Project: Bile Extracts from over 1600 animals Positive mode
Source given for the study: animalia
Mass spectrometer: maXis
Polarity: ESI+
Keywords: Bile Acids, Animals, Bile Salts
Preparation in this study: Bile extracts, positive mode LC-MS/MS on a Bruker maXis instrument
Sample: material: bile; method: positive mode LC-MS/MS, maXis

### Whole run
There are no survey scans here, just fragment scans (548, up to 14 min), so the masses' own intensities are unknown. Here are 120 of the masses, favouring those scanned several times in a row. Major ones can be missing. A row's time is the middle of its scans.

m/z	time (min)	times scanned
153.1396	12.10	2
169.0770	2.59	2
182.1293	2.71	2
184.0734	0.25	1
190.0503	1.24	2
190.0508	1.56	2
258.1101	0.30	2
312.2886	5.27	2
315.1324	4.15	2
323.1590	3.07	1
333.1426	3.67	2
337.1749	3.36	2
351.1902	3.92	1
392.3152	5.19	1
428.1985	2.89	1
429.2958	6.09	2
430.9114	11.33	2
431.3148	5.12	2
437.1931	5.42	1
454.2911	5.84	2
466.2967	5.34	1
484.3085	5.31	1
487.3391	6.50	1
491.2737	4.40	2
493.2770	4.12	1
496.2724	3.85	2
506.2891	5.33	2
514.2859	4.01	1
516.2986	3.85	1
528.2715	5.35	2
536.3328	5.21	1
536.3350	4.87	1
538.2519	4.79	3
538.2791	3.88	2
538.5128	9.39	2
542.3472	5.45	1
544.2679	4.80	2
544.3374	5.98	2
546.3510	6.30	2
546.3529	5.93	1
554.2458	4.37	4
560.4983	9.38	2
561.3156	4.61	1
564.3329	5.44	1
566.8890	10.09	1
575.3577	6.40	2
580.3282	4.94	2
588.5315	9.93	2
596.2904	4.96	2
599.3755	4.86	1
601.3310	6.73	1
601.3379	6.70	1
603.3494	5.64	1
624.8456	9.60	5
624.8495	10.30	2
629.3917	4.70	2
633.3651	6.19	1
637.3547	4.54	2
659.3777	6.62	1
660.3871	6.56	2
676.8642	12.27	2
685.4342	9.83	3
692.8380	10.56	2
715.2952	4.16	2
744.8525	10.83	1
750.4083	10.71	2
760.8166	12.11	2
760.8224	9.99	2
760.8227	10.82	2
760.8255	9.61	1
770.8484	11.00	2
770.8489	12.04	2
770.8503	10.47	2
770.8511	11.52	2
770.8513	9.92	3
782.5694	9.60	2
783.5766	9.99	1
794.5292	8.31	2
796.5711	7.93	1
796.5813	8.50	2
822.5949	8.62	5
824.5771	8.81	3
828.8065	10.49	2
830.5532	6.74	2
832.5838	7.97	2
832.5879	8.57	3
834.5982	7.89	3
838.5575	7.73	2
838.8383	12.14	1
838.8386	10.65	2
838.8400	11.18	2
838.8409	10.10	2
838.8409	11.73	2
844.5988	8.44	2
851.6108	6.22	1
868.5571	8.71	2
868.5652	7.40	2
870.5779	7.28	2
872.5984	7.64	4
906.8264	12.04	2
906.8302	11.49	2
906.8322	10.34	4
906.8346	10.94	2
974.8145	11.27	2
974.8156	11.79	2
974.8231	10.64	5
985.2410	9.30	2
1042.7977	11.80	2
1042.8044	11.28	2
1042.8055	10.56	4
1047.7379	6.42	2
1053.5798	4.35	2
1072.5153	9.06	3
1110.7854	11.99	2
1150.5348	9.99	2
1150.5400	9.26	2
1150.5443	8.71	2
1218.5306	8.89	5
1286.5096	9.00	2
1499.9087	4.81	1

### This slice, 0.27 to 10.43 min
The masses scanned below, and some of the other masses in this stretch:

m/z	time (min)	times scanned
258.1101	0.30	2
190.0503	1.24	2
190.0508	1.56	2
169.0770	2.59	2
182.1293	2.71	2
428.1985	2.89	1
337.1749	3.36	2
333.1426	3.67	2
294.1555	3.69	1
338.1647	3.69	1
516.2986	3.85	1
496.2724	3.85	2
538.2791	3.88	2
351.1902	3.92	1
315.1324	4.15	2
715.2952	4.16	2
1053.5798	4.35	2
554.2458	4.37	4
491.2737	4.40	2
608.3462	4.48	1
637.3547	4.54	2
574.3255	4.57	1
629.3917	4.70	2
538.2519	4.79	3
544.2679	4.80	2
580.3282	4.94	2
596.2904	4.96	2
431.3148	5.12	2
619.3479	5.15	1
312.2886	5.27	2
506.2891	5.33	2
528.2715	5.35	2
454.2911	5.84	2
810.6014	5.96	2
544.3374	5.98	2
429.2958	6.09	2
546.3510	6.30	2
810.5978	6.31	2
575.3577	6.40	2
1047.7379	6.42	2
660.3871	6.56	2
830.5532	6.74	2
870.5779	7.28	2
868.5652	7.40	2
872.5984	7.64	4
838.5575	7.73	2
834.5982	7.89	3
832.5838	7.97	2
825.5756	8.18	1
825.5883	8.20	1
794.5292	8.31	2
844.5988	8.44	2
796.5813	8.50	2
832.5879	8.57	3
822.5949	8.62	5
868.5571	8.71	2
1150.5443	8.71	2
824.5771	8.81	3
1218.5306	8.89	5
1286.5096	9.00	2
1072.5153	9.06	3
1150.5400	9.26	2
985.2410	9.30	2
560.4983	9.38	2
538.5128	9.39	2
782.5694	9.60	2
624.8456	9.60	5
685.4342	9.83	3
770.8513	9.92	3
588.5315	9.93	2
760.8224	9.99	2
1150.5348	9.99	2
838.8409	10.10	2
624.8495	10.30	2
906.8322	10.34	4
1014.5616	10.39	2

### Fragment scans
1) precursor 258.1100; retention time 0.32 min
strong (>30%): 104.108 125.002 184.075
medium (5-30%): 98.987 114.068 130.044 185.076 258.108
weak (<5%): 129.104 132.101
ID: The ion is C8H21NO6P+. A better scan would help confirm this.

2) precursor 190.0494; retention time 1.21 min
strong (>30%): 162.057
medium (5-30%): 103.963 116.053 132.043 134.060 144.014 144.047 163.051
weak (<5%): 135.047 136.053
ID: The ion is C10H8NO3+. A better scan would help confirm this.

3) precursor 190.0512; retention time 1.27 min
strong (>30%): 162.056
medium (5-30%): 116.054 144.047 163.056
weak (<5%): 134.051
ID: The ion is C7H12NO3S+. A better scan would help confirm this.

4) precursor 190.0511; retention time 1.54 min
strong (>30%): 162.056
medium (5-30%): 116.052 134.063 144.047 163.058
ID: [M+H]+ of C10H7NO3; best candidate, uncertain: Kynurenic acid, O=C(O)c1cc(=O)c2ccccc2[nH]1. A better scan would help confirm this.
Ranked candidates for C10H7NO3 [M+H]+: Kynurenic acid, O=C(O)c1cc(=O)c2ccccc2[nH]1 (69%) | 8-hydroxy-2-quinolinecarboxylic acid, O=C(O)c1ccc2cccc(O)c2n1 (4%) | other (27%)
Fragment ions: 162.056 C9H8NO2+ loss of CO

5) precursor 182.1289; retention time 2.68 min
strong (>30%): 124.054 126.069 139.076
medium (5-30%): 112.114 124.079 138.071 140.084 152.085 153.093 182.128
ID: The ion is C9H16N3O+. A better scan would help confirm this. Much of the strong signal is not assigned to this ion.

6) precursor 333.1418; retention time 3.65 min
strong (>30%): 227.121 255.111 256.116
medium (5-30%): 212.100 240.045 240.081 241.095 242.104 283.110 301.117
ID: C17H21N2O5+; most likely C17H20N2O5 as [M+H]+. No structure assigned.
Fragment ions: 301.117 C16H17N2O4+ loss of CH4O | 255.111 C15H15N2O2+ loss of C2H6O3 | 241.095 C14H13N2O2+ loss of C3H8O3

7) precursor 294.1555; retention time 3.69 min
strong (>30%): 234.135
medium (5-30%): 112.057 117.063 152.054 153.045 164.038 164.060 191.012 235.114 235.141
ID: Precursor loses C2H4O2 to 234.135. Tentative formulas, best first: C12H24NO7+ 0.08. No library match.

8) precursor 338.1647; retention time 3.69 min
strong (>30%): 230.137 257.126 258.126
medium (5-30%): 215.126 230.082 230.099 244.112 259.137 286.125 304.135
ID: Best ion formula, uncertain: C14H28NO6S+. A better scan would help confirm this.
Fragment ions: 259.137 C13H23O3S+ loss of CH5NO3 | 230.137 C11H20NO4+ loss of C3H8O2S | 215.126 C11H19O4+ loss of C3H9NO2S

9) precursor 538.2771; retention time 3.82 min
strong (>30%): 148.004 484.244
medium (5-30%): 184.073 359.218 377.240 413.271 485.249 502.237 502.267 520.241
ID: C26H45NNaO7S+; most likely C26H45NO7S as [M+Na]+. No structure assigned. Class: Steroids and steroid derivatives.
Ranked candidates for C26H45NO7S [M+Na]+: taurohyocholic acid, CC(CCC(=O)NCCS(=O)(=O)O)C1CCC2C3C(O)C(O)C4CC(O)CCC4(C)C3CCC12C (7%) | CC(CCC(=O)NCCS(=O)(=O)O)C1CCC2C3C(O)CC4CC(O)CCC4(C)C3C(O)CC12C (5%) | CC(CCC(=O)NCCS(=O)(=O)O)C1CCC2C3C(O)CC4CC(O)CCC4(C)C3(O)CCC12C (5%) | Taurocholic acid, CC(CCC(=O)NCCS(=O)(=O)O)C1CCC2C3C(O)CC4CC(O)CCC4(C)C3CC(O)C12C (4%) | CC(CCC(=O)NCCS(=O)(=O)O)C1CCC2(O)C3C(O)CC4CC(O)CCC4(C)C3CCC12C (4%) | other (75%)
Fragment ions: 359.218 C20H32NaO4+ loss of C6H13NO3S

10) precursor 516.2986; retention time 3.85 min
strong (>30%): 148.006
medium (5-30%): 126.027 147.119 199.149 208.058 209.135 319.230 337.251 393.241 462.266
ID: Elutes with scan 9, and together they fit one molecule, C26H45NO7S, as [M+Na]+ there and [M+H]+ here. Tentatively Taurocholic acid, CC(CCC(=O)NCCS(=O)(=O)O)C1CCC2C3C(O)CC4CC(O)CCC4(C)C3CC(O)C12C or a related isomer (C26H45NO7S, [M+H]+). Class: Steroids and steroid derivatives.
Fragment ions: 462.266 C26H40NO4S+ loss of 3 H2O | 337.251 C24H33O+ | 319.230 C17H35O3S+ loss of C9H11NO4 | 209.135 C13H21S+ | 208.058 C10H10NO4+ | 199.149 C15H19+ | 148.006 C4H6NO3S+ | 147.119 C8H19S+

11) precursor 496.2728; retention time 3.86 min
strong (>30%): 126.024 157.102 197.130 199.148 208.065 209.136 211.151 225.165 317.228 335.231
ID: The ion is C26H42NO6S+. Class: Steroids and steroid derivatives.
Fragment ions: 225.165 C17H21+ | 211.151 C13H23S+ | 209.136 C13H21S+ | 199.148 C15H19+ | 157.102 C12H13+

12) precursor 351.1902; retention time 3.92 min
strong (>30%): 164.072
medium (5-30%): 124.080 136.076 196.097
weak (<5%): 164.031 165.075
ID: Best ion formula, uncertain: C18H27N2O5+. This ion alone may not settle the call.
Fragment ions: 196.097 C10H14NO3+ loss of C8H13NO2 | 164.072 C9H10NO2+ loss of C9H17NO3 | 136.076 C8H10NO+

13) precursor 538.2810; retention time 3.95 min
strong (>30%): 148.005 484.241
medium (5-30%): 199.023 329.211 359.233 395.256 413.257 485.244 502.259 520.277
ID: Elutes with scan 10, and together they fit one molecule, C26H45NO7S, as [M+H]+ there and [M+Na]+ here. [M+Na]+ of C26H45NO7S; probably Taurocholic acid, CC(CCC(=O)NCCS(=O)(=O)O)C1CCC2C3C(O)CC4CC(O)CCC4(C)C3CC(O)C12C or a near isomer. Class: Steroids and steroid derivatives.
Fragment ions: 413.257 C19H41O7S+ loss of C7H4NNa

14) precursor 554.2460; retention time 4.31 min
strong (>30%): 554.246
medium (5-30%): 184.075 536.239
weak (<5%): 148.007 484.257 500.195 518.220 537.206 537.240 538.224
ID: Precursor loses H2O to 536.239. Tentative formulas, best first: C27H35F3N3O6+ 0.11. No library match.

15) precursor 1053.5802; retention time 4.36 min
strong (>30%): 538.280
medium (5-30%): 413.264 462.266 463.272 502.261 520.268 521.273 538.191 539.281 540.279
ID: The ion is C52H90N2NaO14S2+. Much of the strong signal is not assigned to this ion.

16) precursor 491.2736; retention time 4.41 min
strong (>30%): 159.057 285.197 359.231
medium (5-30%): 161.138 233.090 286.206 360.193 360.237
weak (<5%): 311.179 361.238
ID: Precursor loses C5H8O4 to 359.231. By mass alone: 161.138 C6H17N4O+. No confident formula. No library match.

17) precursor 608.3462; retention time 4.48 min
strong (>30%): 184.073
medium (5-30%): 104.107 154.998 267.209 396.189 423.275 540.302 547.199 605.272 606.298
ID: By mass alone: 104.107 C5H14NO+. No confident formula. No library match.

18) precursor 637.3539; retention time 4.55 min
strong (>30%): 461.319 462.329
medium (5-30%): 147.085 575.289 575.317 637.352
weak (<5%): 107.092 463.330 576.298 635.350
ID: Best ion formula, uncertain: C32H54NaO11+. This ion alone may not settle the call.
Fragment ions: 461.319 C26H46NaO5+ loss of C6H8O6

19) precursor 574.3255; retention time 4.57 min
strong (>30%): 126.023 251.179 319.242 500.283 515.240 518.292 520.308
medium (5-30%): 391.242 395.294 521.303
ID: Best ion formula, uncertain: C29H44N5O7+. This spectrum alone may not be enough to confirm it.
Fragment ions: 520.308 C26H42N5O6+ loss of C3H2O | 500.283 C26H38N5O5+ loss of C3H6O2 | 391.242 C18H35N2O7+ loss of C11H9N3 | 319.242 C24H31+ | 251.179 C19H23+

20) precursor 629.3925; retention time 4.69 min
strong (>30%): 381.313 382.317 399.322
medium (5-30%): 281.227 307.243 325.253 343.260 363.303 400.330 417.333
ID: C33H57O11+; most likely C33H56O11 as [M+H]+. No structure assigned. Class: Steroids and steroid derivatives.
Fragment ions: 417.333 C27H45O3+ | 399.322 C27H43O2+ | 343.260 C23H35O2+ | 325.253 C23H33O+ | 307.243 C23H31+ | 281.227 C21H29+

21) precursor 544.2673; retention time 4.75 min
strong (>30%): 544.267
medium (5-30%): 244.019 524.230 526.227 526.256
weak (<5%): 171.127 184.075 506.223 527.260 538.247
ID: Precursor loses H2O to 526.256. No confident formula. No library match.

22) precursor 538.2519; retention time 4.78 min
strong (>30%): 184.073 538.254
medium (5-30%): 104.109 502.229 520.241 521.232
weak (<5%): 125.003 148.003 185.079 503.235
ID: Precursor loses H2O to 520.241, 2 H2O to 502.229. No confident formula. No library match.

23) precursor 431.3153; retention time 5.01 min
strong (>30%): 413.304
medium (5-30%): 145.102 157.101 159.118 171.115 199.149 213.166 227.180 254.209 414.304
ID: [M+H-2H2O]+ of C27H46O6; probably CC(CCCC(CO)C(=O)O)C1CCC2C3C(O)CC4CC(O)CCC4(C)C3CC(O)C12C or a near isomer. Class: Steroids and steroid derivatives.
Ranked candidates for C27H46O6 [M+H-2H2O]+: CC(CCCC(CO)C(=O)O)C1CCC2C3C(O)CC4CC(O)CCC4(C)C3CC(O)C12C (30%) | CC(CCC(O)C(C)C(=O)O)C1CCC2C3C(O)CC4CC(O)CCC4(C)C3CC(O)C12C (7%) | CC(CC(O)CC(C)C1CCC2C3C(O)CC4CC(O)CCC4(C)C3CC(O)C12C)C(=O)O (4%) | other (59%)
Fragment ions: 413.304 C27H41O3+ loss of H2O | 227.180 C17H23+ | 199.149 C15H19+ | 171.115 C13H15+ | 159.118 C12H15+ | 157.101 C12H13+ | 145.102 C11H13+

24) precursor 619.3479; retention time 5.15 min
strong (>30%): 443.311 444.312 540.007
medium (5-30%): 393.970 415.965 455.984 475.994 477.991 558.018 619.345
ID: Best ion formula, uncertain: C32H52NaO10+. This ion alone may not settle the call. Much of the strong signal is not assigned to this ion.

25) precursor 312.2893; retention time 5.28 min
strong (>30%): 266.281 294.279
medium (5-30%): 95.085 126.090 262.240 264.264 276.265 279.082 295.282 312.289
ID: The ion is C19H38NO2+. A better scan would help confirm this.
Fragment ions: 312.289 C19H38NO2+ precursor | 294.279 C19H36NO+ loss of H2O | 126.090 C7H12NO+ loss of C12H26O | 95.085 C7H11+

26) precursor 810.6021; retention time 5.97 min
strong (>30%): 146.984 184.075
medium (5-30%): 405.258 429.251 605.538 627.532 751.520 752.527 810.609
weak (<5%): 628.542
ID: The ion is C44H86NNaO8P+. A better scan would help confirm this.
Fragment ions: 751.520 C41H77NaO8P+ loss of C3H9N | 184.075 C12H10NO+ | 146.984 C4H4O4P+

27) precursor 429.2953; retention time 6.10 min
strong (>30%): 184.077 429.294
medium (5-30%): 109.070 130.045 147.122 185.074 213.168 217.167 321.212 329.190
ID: By mass alone: 147.122 C5H15N4O+. No confident formula. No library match.

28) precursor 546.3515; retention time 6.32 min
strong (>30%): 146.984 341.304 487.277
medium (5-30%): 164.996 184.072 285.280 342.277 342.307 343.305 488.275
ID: Probably LPC 18:0, C26H54NO7P, as [M+Na]+.
Fragment ions: 488.275 C22H44NNaO7P+ loss of C4H10 | 487.277 C23H45NaO7P+ loss of C3H9N | 342.277 C23H36NO+ | 341.304 C21H41O3+ | 285.280 C18H37O2+ | 164.996 C4H6O5P+ | 146.984 C4H4O4P+

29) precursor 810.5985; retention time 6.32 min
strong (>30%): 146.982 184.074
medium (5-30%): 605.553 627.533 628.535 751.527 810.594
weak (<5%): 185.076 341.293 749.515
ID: C46H85NO8P+; most likely C46H84NO8P as [M+H]+. No structure assigned. Class: Glycerophospholipids. A better scan would help confirm this.
Fragment ions: 810.594 C46H85NO8P+ precursor | 751.527 C43H76O8P+ loss of C3H9N | 627.533 C41H71O4+ loss of C5H14NO4P | 605.553 C39H73O4+

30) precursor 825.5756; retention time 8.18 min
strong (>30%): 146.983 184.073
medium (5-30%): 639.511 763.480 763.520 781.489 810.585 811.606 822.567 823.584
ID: C45H82N2O9P+; most likely C45H78NO9P as [M+NH4]+. No structure assigned.
Fragment ions: 763.520 C44H76O8P+ loss of CH6N2O | 184.073 C5H15NO4P+ | 146.983 C4H4O4P+

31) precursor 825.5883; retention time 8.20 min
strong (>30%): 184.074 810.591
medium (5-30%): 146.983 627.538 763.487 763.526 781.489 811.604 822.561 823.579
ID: Best ion formula, uncertain: C46H83NO9P+. What was isolated is the M+1 isotope of that ion.

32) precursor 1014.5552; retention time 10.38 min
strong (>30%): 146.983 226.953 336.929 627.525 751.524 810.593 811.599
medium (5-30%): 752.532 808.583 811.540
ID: Best ion formula, uncertain: C53H84NNaO14P+. What was isolated is the M+2 isotope of that ion.

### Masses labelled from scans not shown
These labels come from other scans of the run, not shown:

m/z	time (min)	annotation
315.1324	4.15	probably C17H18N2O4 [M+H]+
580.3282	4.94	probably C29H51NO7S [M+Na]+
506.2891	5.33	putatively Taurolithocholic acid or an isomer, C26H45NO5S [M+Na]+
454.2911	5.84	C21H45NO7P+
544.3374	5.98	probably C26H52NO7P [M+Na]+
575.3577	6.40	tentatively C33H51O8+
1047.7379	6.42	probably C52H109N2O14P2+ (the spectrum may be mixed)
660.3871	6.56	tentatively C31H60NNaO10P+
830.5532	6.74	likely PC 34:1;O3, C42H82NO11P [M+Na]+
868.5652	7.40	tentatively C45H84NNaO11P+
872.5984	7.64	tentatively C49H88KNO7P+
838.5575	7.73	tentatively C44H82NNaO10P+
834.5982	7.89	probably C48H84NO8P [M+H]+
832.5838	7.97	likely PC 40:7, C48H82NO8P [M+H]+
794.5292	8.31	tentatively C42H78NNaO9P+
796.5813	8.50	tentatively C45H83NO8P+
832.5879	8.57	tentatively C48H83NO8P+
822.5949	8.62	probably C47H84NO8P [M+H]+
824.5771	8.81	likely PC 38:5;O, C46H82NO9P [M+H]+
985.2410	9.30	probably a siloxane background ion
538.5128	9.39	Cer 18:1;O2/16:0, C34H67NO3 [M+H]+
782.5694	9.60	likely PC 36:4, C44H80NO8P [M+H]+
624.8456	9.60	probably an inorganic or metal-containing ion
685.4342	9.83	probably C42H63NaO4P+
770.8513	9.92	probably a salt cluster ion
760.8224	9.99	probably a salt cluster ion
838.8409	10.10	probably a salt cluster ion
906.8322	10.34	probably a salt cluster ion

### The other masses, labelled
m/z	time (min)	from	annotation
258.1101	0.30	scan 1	probably C8H21NO6P+
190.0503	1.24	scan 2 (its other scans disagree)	probably C10H8NO3+
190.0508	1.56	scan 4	tentatively Kynurenic acid, C10H7NO3 [M+H]+
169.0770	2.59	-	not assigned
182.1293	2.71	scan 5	probably C9H16N3O+ (the spectrum may be mixed)
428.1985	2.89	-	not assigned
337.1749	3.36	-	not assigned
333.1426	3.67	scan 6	probably C17H20N2O5 [M+H]+
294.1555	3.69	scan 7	not assigned
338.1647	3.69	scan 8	tentatively C14H28NO6S+
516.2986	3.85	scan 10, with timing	probably [M+H]+ of the molecule that gives 538.2791 (likely Taurocholic acid or an isomer)
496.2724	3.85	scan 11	C26H42NO6S+
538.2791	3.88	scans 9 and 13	likely Taurocholic acid or an isomer, C26H45NO7S [M+Na]+
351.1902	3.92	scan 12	tentatively C18H27N2O5+
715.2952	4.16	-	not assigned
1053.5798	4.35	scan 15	probably C52H90N2NaO14S2+ (the spectrum may be mixed)
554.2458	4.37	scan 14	not assigned
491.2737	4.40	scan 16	not assigned
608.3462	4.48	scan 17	not assigned
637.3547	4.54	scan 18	tentatively C32H54NaO11+
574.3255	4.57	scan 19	tentatively C29H44N5O7+
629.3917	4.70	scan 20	probably C33H56O11 [M+H]+
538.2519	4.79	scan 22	not assigned
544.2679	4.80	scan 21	not assigned
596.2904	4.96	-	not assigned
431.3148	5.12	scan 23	likely CC(CCCC(CO)C(=O)O)C1CCC2C3C(O)CC4CC(O)CCC4(C)C3CC(O)C12C or an isomer, C27H46O6 [M+H-2H2O]+
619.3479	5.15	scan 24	tentatively C32H52NaO10+ (the spectrum may be mixed)
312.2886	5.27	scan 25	probably C19H38NO2+
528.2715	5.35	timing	probably [M+2Na-H]+ of the molecule that gives 506.2891 (putatively Taurolithocholic acid or an isomer)
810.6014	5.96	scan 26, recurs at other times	probably C44H86NNaO8P+ (perhaps background, or a peak's tail)
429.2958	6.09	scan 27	not assigned
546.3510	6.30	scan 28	likely LPC 18:0, C26H54NO7P [M+Na]+
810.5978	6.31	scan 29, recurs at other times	probably C46H84NO8P [M+H]+ (perhaps background, or a peak's tail)
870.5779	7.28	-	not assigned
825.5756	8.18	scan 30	probably C45H78NO9P [M+NH4]+
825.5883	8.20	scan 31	perhaps an isotope peak of C46H83NO9P+
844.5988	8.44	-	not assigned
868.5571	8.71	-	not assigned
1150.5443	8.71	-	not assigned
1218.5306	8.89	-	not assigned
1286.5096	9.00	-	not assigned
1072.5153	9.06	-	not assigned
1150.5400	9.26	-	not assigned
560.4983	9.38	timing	probably [M+Na]+ of the molecule that gives 538.5128 (Cer 18:1;O2/16:0)
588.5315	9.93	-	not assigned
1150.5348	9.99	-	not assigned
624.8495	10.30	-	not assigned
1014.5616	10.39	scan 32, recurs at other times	perhaps an isotope peak of C53H84NNaO14P+ (perhaps background, or a peak's tail)

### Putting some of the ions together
- At 3.88 min, 2 masses probably come from one molecule, likely Taurocholic acid or an isomer (C26H45NO7S): 538.2791 [M+Na]+ and 516.2986 [M+H]+.
- At 5.33 min, 2 masses probably come from one molecule, putatively Taurolithocholic acid or an isomer (C26H45NO5S): 506.2891 [M+Na]+ and 528.2715 [M+2Na-H]+.
- At 9.39 min, 2 masses probably come from one molecule, Cer 18:1;O2/16:0 (C34H67NO3): 538.5128 [M+H]+ and 560.4983 [M+Na]+.